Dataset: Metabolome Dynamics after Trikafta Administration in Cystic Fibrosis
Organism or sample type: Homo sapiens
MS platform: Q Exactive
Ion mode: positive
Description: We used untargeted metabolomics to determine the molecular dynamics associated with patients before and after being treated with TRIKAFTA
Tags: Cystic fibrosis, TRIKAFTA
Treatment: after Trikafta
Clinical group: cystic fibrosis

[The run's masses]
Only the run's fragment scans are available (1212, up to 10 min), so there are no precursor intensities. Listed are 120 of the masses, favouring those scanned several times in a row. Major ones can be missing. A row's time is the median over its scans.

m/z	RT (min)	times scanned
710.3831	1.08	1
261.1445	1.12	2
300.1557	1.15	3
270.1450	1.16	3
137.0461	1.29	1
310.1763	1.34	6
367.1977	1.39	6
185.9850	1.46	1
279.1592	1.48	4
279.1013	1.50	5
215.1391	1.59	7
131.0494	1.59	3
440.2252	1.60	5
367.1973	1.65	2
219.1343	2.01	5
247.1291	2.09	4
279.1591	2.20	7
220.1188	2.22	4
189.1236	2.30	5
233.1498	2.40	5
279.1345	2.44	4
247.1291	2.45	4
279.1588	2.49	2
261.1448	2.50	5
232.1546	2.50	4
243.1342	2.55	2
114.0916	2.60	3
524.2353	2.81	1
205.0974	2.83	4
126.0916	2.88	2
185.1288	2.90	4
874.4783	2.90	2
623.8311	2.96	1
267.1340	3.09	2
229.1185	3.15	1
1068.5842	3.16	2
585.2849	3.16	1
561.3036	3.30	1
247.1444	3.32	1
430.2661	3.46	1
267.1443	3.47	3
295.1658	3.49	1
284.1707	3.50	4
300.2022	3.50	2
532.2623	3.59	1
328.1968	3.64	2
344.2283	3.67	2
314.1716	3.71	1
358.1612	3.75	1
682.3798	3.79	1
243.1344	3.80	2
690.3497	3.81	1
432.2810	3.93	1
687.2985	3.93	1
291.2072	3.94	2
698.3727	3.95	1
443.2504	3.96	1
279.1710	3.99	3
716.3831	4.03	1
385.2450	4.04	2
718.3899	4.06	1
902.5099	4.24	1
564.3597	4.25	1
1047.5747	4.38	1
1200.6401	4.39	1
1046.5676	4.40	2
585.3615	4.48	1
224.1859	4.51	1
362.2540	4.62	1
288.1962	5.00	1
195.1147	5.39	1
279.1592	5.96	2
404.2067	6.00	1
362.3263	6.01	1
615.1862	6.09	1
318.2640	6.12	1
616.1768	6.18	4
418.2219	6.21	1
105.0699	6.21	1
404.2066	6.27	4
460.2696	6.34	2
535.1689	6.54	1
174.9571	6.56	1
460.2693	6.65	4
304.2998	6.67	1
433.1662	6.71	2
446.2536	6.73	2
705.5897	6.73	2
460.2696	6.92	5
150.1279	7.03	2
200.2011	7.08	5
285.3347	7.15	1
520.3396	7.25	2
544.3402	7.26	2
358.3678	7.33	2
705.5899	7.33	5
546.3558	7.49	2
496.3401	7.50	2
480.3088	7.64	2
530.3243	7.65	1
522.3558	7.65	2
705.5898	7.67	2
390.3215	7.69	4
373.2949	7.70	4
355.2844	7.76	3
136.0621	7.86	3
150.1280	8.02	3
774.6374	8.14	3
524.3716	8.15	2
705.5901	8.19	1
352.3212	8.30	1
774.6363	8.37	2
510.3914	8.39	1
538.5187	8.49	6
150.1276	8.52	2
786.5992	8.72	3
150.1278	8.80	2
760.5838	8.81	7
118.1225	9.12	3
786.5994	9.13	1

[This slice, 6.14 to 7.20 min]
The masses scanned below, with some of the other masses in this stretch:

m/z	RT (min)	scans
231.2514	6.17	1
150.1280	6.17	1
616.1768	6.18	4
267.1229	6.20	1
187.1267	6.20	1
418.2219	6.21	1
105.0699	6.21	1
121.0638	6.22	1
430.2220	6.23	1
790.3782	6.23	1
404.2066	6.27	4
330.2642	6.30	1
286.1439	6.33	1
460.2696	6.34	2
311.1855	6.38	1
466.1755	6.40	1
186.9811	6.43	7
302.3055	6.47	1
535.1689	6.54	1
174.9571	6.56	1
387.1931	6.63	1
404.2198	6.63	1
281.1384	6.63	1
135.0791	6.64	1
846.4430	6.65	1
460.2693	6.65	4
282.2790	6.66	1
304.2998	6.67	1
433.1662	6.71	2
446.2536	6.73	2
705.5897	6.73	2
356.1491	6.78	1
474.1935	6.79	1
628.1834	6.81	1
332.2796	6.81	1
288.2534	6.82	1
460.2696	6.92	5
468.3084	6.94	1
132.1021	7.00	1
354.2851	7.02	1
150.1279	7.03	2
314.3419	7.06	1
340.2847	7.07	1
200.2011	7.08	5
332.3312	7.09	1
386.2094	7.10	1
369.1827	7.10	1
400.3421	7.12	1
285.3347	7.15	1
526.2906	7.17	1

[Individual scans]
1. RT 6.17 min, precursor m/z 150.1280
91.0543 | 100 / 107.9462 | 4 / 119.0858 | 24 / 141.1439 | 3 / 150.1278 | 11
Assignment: Composition C10H16N+; not identified further. Class: Benzene and substituted derivatives.
Peak assignments:
- 91.0543 C7H7+ (C3H9N lost)
- 119.0858 C9H11+ (CH5N lost)
- 150.1278 C10H16N+ precursor

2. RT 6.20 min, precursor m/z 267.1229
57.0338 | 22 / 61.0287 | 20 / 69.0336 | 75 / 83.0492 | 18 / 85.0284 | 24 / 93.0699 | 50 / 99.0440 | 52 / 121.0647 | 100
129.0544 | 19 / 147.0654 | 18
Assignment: Composition C14H19O5+; not identified further.
Structure candidates for C14H20O6 [M+H-H2O]+, most likely first:
- 0.06 Cc1ccc(C2OC(CO)C(O)C(C(O)CO)O2)cc1
- 0.06 Cc1ccc(C2OCC(O)C(C(O)C(O)CO)O2)cc1
- 0.88 not listed
Peak assignments:
- 57.0338 C3H5O+
- 61.0287 C2H5O2+
- 69.0336 C4H5O+
- 83.0492 C5H7O+
- 85.0284 C4H5O2+
- 93.0699 C7H9+
- 99.0440 C5H7O2+
- 121.0647 C8H9O+
- 129.0544 C6H9O3+
- 147.0654 C6H11O4+

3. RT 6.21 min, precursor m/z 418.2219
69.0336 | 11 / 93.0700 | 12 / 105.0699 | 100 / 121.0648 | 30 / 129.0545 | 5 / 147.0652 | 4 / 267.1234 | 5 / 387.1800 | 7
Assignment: Formula C22H29N5O2 ([M+Na]+), rings plus double bonds: 11. No structure assigned.
Peak assignments:
- 69.0336 C4H5O+
- 93.0700 C7H9+
- 105.0699 C8H9+
- 121.0648 C8H9O+
- 267.1234 C15H15N4O+
- 387.1800 C21H24N4NaO2+ (CH5N lost)

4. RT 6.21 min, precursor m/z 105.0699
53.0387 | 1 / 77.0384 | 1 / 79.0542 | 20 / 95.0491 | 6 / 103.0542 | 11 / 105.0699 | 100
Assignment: Composition C8H9+; not identified further.
Peak assignments:
- 53.0387 C4H5+ (C4H4 lost)
- 77.0384 C6H5+ (C2H4 lost)
- 79.0542 C6H7+ (C2H2 lost)
- 105.0699 C8H9+ precursor

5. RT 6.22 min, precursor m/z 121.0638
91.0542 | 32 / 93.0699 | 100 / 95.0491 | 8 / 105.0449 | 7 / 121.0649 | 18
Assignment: Mass differences fit CO to 93.0699, CH2O to 91.0542. Small ions: 105.0449 C6H5N2+, 95.0491 C6H7O+, 93.0699 C7H9+, 91.0542 C7H7+.

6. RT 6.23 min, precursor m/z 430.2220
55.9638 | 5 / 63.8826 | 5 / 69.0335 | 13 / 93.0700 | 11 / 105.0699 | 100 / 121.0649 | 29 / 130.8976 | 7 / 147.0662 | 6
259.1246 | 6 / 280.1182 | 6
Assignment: Small ions: 147.0662 C7H7N4+, 121.0649 C8H9O+, 105.0699 C8H9+, 93.0700 C7H9+, 69.0335 C4H5O+.

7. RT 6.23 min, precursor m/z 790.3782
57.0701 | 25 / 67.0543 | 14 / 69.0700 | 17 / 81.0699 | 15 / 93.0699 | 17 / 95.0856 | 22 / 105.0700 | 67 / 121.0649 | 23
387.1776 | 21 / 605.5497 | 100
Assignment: Ion C44H56NO12+, likely [2M+NH4]+ of C22H26O6; structure open. Another ion of the same compound would help confirm this.
Peak assignments:
- 57.0701 C4H9+
- 67.0543 C5H7+
- 69.0700 C5H9+
- 81.0699 C6H9+
- 93.0699 C7H9+
- 95.0856 C7H11+
- 105.0700 C8H9+
- 121.0649 C8H9O+

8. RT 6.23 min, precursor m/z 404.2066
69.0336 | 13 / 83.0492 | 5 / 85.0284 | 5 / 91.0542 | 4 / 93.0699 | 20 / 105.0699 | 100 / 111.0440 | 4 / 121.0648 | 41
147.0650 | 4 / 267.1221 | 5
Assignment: Elutes with scan 7, and together they fit one molecule, C22H26O6, as [2M+NH4]+ there and [M+NH4]+ here. So this ion is probably C22H30NO6+.
Structure candidates for C22H26O6 [M+NH4]+, most likely first:
- 0.47 Cc1ccc(C2OC3COC(c4ccc(C)cc4)OC3C(C(O)CO)O2)cc1
- 0.09 Cc1ccc(C2OCC(C(O)C(O)C3COC(c4ccc(C)cc4)O3)O2)cc1
- 0.04 Cc1ccccc1C1OC2COC(c3ccccc3C)OC2C(C(O)CO)O1
- 0.03 Cc1ccc(C2OCC(C3OC(c4ccc(C)cc4)OC3C(O)CO)O2)cc1
- 0.37 not listed
Peak assignments:
- 69.0336 C4H5O+
- 83.0492 C5H7O+
- 85.0284 C4H5O2+
- 93.0699 C7H9+
- 105.0699 C8H9+
- 121.0648 C8H9O+
- 147.0650 C6H11O4+
- 267.1221 C14H19O5+

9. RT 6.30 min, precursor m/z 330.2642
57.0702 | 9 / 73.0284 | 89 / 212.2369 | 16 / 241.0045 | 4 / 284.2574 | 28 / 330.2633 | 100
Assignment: Composition C18H36NO4+; not identified further.
Peak assignments:
- 57.0702 C4H9+
- 73.0284 C3H5O2+
- 212.2369 C14H30N+
- 284.2574 C17H34NO2+ (CH2O2 lost)
- 330.2633 C18H36NO4+ precursor

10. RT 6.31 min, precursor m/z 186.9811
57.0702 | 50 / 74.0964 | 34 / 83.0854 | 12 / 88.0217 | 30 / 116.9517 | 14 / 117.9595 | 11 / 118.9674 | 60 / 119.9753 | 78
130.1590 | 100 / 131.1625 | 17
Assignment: Likely inorganic or metal-containing ion. A better scan would help confirm this.

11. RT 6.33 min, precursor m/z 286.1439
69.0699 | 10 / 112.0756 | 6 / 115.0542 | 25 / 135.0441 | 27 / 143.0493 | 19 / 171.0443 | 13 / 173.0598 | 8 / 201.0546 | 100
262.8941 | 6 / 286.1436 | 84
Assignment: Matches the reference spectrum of Piperine. Formula C17H19NO3, ion [M+H]+, structure O=C(C=CC=Cc1ccc2c(c1)OCO2)N1CCCCC1. (Alkaloids and derivatives).
Peak assignments:
- 69.0699 C5H9+
- 112.0756 C6H10NO+ (*C(=O)N1CCCCC1)
- 115.0542 C9H7+
- 135.0441 C8H7O2+
- 143.0493 C10H7O+
- 171.0443 C11H7O2+
- 173.0598 C11H9O2+ (*C=CC=Cc1ccc2c(c1)OCO2)
- 201.0546 C12H9O3+ (*C(=O)C=CC=Cc1ccc2c(c1)OCO2)
- 286.1436 C17H20NO3+ precursor

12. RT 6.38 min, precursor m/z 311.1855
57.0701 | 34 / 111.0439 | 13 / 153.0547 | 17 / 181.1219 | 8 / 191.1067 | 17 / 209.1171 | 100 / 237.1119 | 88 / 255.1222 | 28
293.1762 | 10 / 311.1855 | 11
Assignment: Ion C17H27O5+, likely [M+H]+ of C17H26O5; structure open.
Peak assignments:
- 57.0701 C4H9+
- 111.0439 C6H7O2+
- 153.0547 C8H9O3+
- 181.1219 C11H17O2+
- 191.1067 C12H15O2+
- 209.1171 C12H17O3+
- 237.1119 C13H17O4+ (C4H10O lost)
- 255.1222 C13H19O5+ (C4H8 lost)
- 311.1855 C17H27O5+ precursor

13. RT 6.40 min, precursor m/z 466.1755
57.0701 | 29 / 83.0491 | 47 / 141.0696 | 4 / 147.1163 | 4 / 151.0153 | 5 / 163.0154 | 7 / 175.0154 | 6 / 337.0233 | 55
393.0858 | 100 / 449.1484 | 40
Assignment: Mass differences fit NH3 to 449.1484. Small ions: 83.0491 C5H7O+, 57.0701 C4H9+.

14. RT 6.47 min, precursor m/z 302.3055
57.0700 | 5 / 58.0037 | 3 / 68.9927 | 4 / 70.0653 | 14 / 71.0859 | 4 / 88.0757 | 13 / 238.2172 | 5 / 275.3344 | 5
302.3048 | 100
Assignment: Composition C18H40NO2+; not identified further.
Peak assignments:
- 57.0700 C4H9+
- 70.0653 C4H8N+
- 71.0859 C5H11+
- 88.0757 C4H10NO+
- 302.3048 C18H40NO2+ precursor

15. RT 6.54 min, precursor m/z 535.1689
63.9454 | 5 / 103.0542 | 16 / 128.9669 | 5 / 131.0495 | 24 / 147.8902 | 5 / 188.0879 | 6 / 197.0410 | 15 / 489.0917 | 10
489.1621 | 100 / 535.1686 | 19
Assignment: Tentatively CC(C)(C(=O)O)c1cc2cc(NC(=O)C3(c4ccc5c(c4)OC(F)(F)O5)CC3)c(F)cc2n1CC(O)CO (C26H25F3N2O7, [M+H]+). Class: Indoles and derivatives.
Structure candidates for C26H25F3N2O7 [M+H]+, most likely first:
- 0.69 CC(C)(C(=O)O)c1cc2cc(NC(=O)C3(c4ccc5c(c4)OC(F)(F)O5)CC3)c(F)cc2n1CC(O)CO
- 0.31 not listed
Peak assignments:
- 103.0542 C8H7+
- 489.1621 C25H24F3N2O5+ (CH2O2 lost)
- 535.1686 C26H26F3N2O7+ precursor

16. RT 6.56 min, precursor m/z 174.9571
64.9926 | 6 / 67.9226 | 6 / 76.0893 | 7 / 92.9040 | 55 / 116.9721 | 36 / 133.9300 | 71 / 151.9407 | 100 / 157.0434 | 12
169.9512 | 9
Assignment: Likely inorganic or metal-containing ion.

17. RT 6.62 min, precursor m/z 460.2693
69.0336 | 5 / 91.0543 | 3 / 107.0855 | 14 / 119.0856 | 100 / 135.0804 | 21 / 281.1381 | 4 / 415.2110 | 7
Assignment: Precursor ion composition C26H38NO6+; no structure assigned.
Peak assignments:
- 69.0336 C4H5O+
- 107.0855 C8H11+
- 119.0856 C9H11+
- 135.0804 C9H11O+
- 415.2110 C24H31O6+ (C2H7N lost)

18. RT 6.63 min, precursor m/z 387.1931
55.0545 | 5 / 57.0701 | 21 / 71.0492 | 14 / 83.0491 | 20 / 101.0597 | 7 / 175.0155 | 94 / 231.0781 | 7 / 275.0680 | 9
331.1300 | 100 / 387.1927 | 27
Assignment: Best ion formula, uncertain: C21H27N2O5+.
Peak assignments:
- 55.0545 C4H7+
- 57.0701 C4H9+
- 71.0492 C4H7O+
- 83.0491 C5H7O+
- 101.0597 C5H9O2+
- 331.1300 C17H19N2O5+ (C4H8 lost)
- 387.1927 C21H27N2O5+ precursor

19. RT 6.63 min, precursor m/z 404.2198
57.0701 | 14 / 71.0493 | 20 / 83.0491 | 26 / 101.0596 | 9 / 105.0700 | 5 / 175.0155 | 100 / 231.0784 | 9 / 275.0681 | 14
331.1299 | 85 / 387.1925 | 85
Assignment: Likely metal adduct ion.

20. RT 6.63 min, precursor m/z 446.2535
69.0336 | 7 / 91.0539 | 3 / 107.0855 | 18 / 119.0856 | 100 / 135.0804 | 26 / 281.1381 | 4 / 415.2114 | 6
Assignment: Ion C25H36NO6+, likely [M+NH4]+ of C25H32O6; structure open.
Structure candidates for C25H32O6 [M+NH4]+, most likely first:
- 0.13 Cc1ccc(C2OC(C(O)CO)C3OC(c4ccc(C)c(C)c4)OC(C)C3O2)cc1C
- 0.09 Cc1ccc(C2OC3COC(c4ccc(C(C)C)cc4)OC3C(C(O)CO)O2)cc1C
- 0.05 Cc1ccc(C2OCC3OC(c4ccc(C(C)C)cc4)OC(C(O)CO)C3O2)cc1C
- 0.73 not listed
Peak assignments:
- 69.0336 C4H5O+
- 107.0855 C8H11+
- 119.0856 C9H11+
- 135.0804 C9H11O+
- 415.2114 C24H31O6+ (CH5N lost)

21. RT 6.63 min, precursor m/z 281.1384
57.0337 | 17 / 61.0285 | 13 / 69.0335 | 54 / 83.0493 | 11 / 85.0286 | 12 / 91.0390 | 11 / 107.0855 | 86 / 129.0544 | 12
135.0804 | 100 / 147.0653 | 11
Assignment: Composition C15H21O5+; not identified further.
Structure candidates for C15H22O6 [M+H-H2O]+, most likely first:
- 0.27 Cc1ccc(C2OC(CO)C(O)C(C(O)CO)O2)cc1C
- 0.09 Cc1ccc(C2OCC(O)C(C(O)C(O)CO)O2)cc1C
- 0.07 Cc1ccc(C2OCC(O)C(C(O)C(O)CO)O2)c(C)c1
- 0.57 not listed
Peak assignments:
- 57.0337 C3H5O+
- 61.0285 C2H5O2+
- 69.0335 C4H5O+
- 83.0493 C5H7O+
- 85.0286 C4H5O2+
- 91.0390 C3H7O3+
- 107.0855 C8H11+
- 129.0544 C6H9O3+
- 135.0804 C9H11O+
- 147.0653 C6H11O4+

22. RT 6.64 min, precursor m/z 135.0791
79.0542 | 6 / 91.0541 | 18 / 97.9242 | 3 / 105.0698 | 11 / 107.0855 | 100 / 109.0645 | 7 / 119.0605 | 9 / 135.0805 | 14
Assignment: Ion C9H11O+, likely [M+H]+ of C9H10O; structure open.
Structure candidates for C9H10O [M+H]+, most likely first:
- 0.27 Cinnamic alcohol, OCC=Cc1ccccc1
- 0.11 2,4-Dimethylbenzaldehyde, Cc1ccc(C=O)c(C)c1
- 0.03 2-but-1-en-3-yn-2-ylpent-2-enal, C#CC(=C)C(C=O)=CCC
- 0.59 not listed
Peak assignments:
- 79.0542 C6H7+ (C3H4O lost)
- 91.0541 C7H7+ (C2H4O lost)
- 105.0698 C8H9+ (CH2O lost)
- 107.0855 C8H11+ (CO lost)
- 109.0645 C7H9O+ (C2H2 lost)
- 135.0805 C9H11O+ precursor

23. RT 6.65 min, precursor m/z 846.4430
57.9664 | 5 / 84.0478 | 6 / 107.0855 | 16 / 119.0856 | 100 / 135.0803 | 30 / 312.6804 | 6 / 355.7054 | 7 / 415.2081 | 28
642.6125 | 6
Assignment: Small ions: 135.0803 C9H11O+, 119.0856 C9H11+, 107.0855 C8H11+.

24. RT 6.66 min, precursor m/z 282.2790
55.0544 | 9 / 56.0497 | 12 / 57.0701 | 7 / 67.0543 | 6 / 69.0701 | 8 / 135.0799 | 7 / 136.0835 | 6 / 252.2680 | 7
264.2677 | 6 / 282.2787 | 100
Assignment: Tentatively the lipid SPB 18:1;O2 (C18H37NO2, [M+H-H2O]+).
Peak assignments:
- 55.0544 C4H7+
- 56.0497 C3H6N+
- 57.0701 C4H9+
- 67.0543 C5H7+
- 69.0701 C5H9+
- 252.2680 C17H34N+ (CH2O lost)
- 264.2677 C18H34N+ (H2O lost)
- 282.2787 C18H36NO+ precursor

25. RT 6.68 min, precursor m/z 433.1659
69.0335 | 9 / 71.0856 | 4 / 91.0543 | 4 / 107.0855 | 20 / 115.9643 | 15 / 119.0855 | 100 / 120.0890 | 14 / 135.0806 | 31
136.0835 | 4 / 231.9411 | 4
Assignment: Small ions: 135.0806 C9H11O+, 119.0855 C9H11+, 107.0855 C8H11+, 69.0335 C4H5O+.

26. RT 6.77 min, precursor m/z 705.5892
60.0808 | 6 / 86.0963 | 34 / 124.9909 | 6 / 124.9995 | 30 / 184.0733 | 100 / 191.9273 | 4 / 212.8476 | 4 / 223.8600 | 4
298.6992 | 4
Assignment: Level 3: SM 34:0;O2 | C39H81N2O6P | [M+H]+.
Peak assignments:
- 60.0808 C3H10N+
- 86.0963 C5H12N+
- 124.9995 C2H6O4P+
- 184.0733 C5H15NO4P+

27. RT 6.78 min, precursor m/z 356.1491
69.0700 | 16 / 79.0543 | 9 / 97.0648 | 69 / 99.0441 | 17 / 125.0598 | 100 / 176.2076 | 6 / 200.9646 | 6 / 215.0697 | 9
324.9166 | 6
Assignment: Best ion formula, uncertain: C20H22NO5+. Another ion of the same compound would help confirm this.
Peak assignments:
- 69.0700 C5H9+
- 79.0543 C6H7+
- 97.0648 C6H9O+
- 99.0441 C5H7O2+
- 125.0598 C7H9O2+
- 215.0697 C13H11O3+

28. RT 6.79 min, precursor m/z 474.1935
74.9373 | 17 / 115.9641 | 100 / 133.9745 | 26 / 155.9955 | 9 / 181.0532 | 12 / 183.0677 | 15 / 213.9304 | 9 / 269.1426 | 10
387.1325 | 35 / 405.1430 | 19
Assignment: No annotation.

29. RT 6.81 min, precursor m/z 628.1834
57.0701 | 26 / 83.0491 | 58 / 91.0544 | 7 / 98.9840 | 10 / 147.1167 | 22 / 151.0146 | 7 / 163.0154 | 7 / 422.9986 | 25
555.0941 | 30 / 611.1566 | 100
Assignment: Mass differences fit NH3 to 611.1566. Small ions: 147.1167 C11H15+, 91.0544 C7H7+, 83.0491 C5H7O+, 57.0701 C4H9+.

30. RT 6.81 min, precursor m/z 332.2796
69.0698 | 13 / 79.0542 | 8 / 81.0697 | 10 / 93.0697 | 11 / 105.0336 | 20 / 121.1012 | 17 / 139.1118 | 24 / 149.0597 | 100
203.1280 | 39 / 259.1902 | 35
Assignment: Composition C18H38NO4+; not identified further. Class: Fatty Acyls.
Peak assignments:
- 69.0698 C5H9+
- 79.0542 C6H7+
- 81.0697 C6H9+
- 93.0697 C7H9+
- 105.0336 C7H5O+
- 121.1012 C9H13+
- 139.1118 C9H15O+
- 203.1280 C10H19O4+
- 259.1902 C14H27O4+ (C4H11N lost)

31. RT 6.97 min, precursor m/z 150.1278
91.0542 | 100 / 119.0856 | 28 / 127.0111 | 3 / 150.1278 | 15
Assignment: Composition C10H16N+; not identified further.
Peak assignments:
- 91.0542 C7H7+ (C3H9N lost)
- 119.0856 C9H11+ (CH5N lost)
- 150.1278 C10H16N+ precursor

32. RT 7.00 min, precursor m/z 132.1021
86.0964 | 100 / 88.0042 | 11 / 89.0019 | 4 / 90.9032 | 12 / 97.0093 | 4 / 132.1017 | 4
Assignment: Ion C6H14NO2+, likely [M+H]+ of C6H13NO2; structure open. Class: Carboxylic acids and derivatives.
Structure candidates for C6H13NO2 [M+H]+, most likely first:
- 0.13 Leucine, CC(C)CC(N)C(=O)O
- 0.06 Isoleucine, CCC(C)C(N)C(=O)O
- 0.04 Norleucine, CCCCC(N)C(=O)O
- 0.77 not listed
Peak assignments:
- 86.0964 C5H12N+ (CH2O2 lost)
- 132.1017 C6H14NO2+ precursor

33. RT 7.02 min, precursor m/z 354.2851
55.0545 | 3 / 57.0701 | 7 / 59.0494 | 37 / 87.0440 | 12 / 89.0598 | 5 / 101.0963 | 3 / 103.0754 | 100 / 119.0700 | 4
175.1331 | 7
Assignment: Ion C17H40NO6+, likely [M+NH4]+ of C17H36O6; structure open. Class: Organooxygen compounds.
Structure candidates for C17H36O6 [M+NH4]+, most likely first:
- 0.42 CCCCOCCOCCOCOCCOCCOCCCC
- 0.58 not listed
Peak assignments:
- 57.0701 C4H9+
- 59.0494 C3H7O+
- 87.0440 C4H7O2+
- 89.0598 C4H9O2+
- 103.0754 C5H11O2+
- 119.0700 C5H11O3+
- 175.1331 C9H19O3+

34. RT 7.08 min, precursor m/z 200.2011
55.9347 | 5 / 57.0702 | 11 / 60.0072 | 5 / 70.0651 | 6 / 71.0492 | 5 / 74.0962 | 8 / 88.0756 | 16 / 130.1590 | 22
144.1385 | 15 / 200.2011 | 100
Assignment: Ion C12H26NO+, likely [M+H]+ of C12H25NO; structure open.
Structure candidates for C12H25NO [M+H]+, most likely first:
- 0.47 N,N-dibutylbutanamide, CCCCN(CCCC)C(=O)CCC
- 0.53 not listed
Peak assignments:
- 57.0702 C4H9+
- 70.0651 C4H8N+
- 71.0492 C4H7O+
- 74.0962 C4H12N+
- 88.0756 C4H10NO+
- 130.1590 C8H20N+ (C4H6O lost)
- 144.1385 C8H18NO+ (C4H8 lost)
- 200.2011 C12H26NO+ precursor

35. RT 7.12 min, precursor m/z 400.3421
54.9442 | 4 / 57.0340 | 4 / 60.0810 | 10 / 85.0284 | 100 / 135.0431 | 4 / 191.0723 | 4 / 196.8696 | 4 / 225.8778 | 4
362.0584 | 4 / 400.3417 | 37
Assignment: Composition C23H46NO4+; not identified further. Class: Fatty Acyls.
Peak assignments:
- 57.0340 C3H5O+
- 60.0810 C3H10N+
- 85.0284 C4H5O2+
- 400.3417 C23H46NO4+ precursor

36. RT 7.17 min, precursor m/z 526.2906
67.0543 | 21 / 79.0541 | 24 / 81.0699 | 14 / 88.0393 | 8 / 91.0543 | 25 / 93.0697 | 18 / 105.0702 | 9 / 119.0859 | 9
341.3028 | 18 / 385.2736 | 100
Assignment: Small ions: 119.0859 C9H11+, 105.0702 C8H9+, 93.0697 C7H9+, 91.0543 C7H7+, 88.0393 C3H6NO2+, 81.0699 C6H9+, 79.0541 C6H7+, 67.0543 C5H7+.

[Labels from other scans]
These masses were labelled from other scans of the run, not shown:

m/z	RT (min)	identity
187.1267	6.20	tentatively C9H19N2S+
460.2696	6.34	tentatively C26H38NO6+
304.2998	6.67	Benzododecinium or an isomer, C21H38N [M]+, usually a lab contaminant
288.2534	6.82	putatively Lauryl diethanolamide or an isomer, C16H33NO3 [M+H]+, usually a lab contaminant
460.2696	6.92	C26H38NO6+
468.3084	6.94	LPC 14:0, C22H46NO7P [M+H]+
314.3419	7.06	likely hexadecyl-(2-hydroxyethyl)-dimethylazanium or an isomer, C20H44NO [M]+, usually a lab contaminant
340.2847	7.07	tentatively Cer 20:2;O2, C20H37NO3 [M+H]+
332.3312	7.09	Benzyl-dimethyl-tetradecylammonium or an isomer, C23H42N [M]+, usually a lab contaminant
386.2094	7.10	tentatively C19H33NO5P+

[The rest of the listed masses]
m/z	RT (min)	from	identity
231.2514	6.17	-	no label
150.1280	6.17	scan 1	C10H16N+
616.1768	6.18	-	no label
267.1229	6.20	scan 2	C14H19O5+
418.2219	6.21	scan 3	probably C22H29N5O2 [M+Na]+
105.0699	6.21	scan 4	C8H9+
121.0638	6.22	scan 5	no label
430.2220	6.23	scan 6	no label
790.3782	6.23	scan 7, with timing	probably [2M+NH4]+ of the molecule that gives 404.2066 (C22H26O6)
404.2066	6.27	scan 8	probably C22H26O6 [M+NH4]+
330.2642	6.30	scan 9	C18H36NO4+
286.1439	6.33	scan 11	putatively Piperine, C17H19NO3 [M+H]+
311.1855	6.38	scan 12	probably C17H26O5 [M+H]+
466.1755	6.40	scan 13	no label
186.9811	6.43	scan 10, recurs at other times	probably an inorganic or metal-containing ion (perhaps background, or a peak's tail)
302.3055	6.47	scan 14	C18H40NO2+
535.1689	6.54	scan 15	tentatively CC(C)(C(=O)O)c1cc2cc(NC(=O)C3(c4ccc5c(c4)OC(F)(F)O5)CC3)c(F)cc2n1CC(O)CO, C26H25F3N2O7 [M+H]+
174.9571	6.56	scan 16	probably an inorganic or metal-containing ion
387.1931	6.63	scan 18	tentatively C21H27N2O5+
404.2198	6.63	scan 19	probably a metal adduct ion
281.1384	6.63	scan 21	C15H21O5+
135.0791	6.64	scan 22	probably C9H10O [M+H]+
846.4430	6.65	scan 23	no label
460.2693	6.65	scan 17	C26H38NO6+
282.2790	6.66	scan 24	tentatively SPB 18:1;O2, C18H37NO2 [M+H-H2O]+
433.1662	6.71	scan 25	no label
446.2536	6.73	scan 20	probably C25H32O6 [M+NH4]+
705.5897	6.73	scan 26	SM 34:0;O2, C39H81N2O6P [M+H]+
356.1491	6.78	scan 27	tentatively C20H22NO5+
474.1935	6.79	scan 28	no label
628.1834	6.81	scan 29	no label
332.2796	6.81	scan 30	C18H38NO4+
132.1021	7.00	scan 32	probably C6H13NO2 [M+H]+
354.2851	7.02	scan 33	probably C17H36O6 [M+NH4]+
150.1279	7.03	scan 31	C10H16N+
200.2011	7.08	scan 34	probably C12H25NO [M+H]+
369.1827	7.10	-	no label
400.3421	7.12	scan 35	C23H46NO4+
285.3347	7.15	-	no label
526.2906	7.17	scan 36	no label

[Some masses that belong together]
- At 6.27 min, 2 masses probably come from one molecule, C22H26O6: 404.2066 [M+NH4]+ and 790.3782 [2M+NH4]+.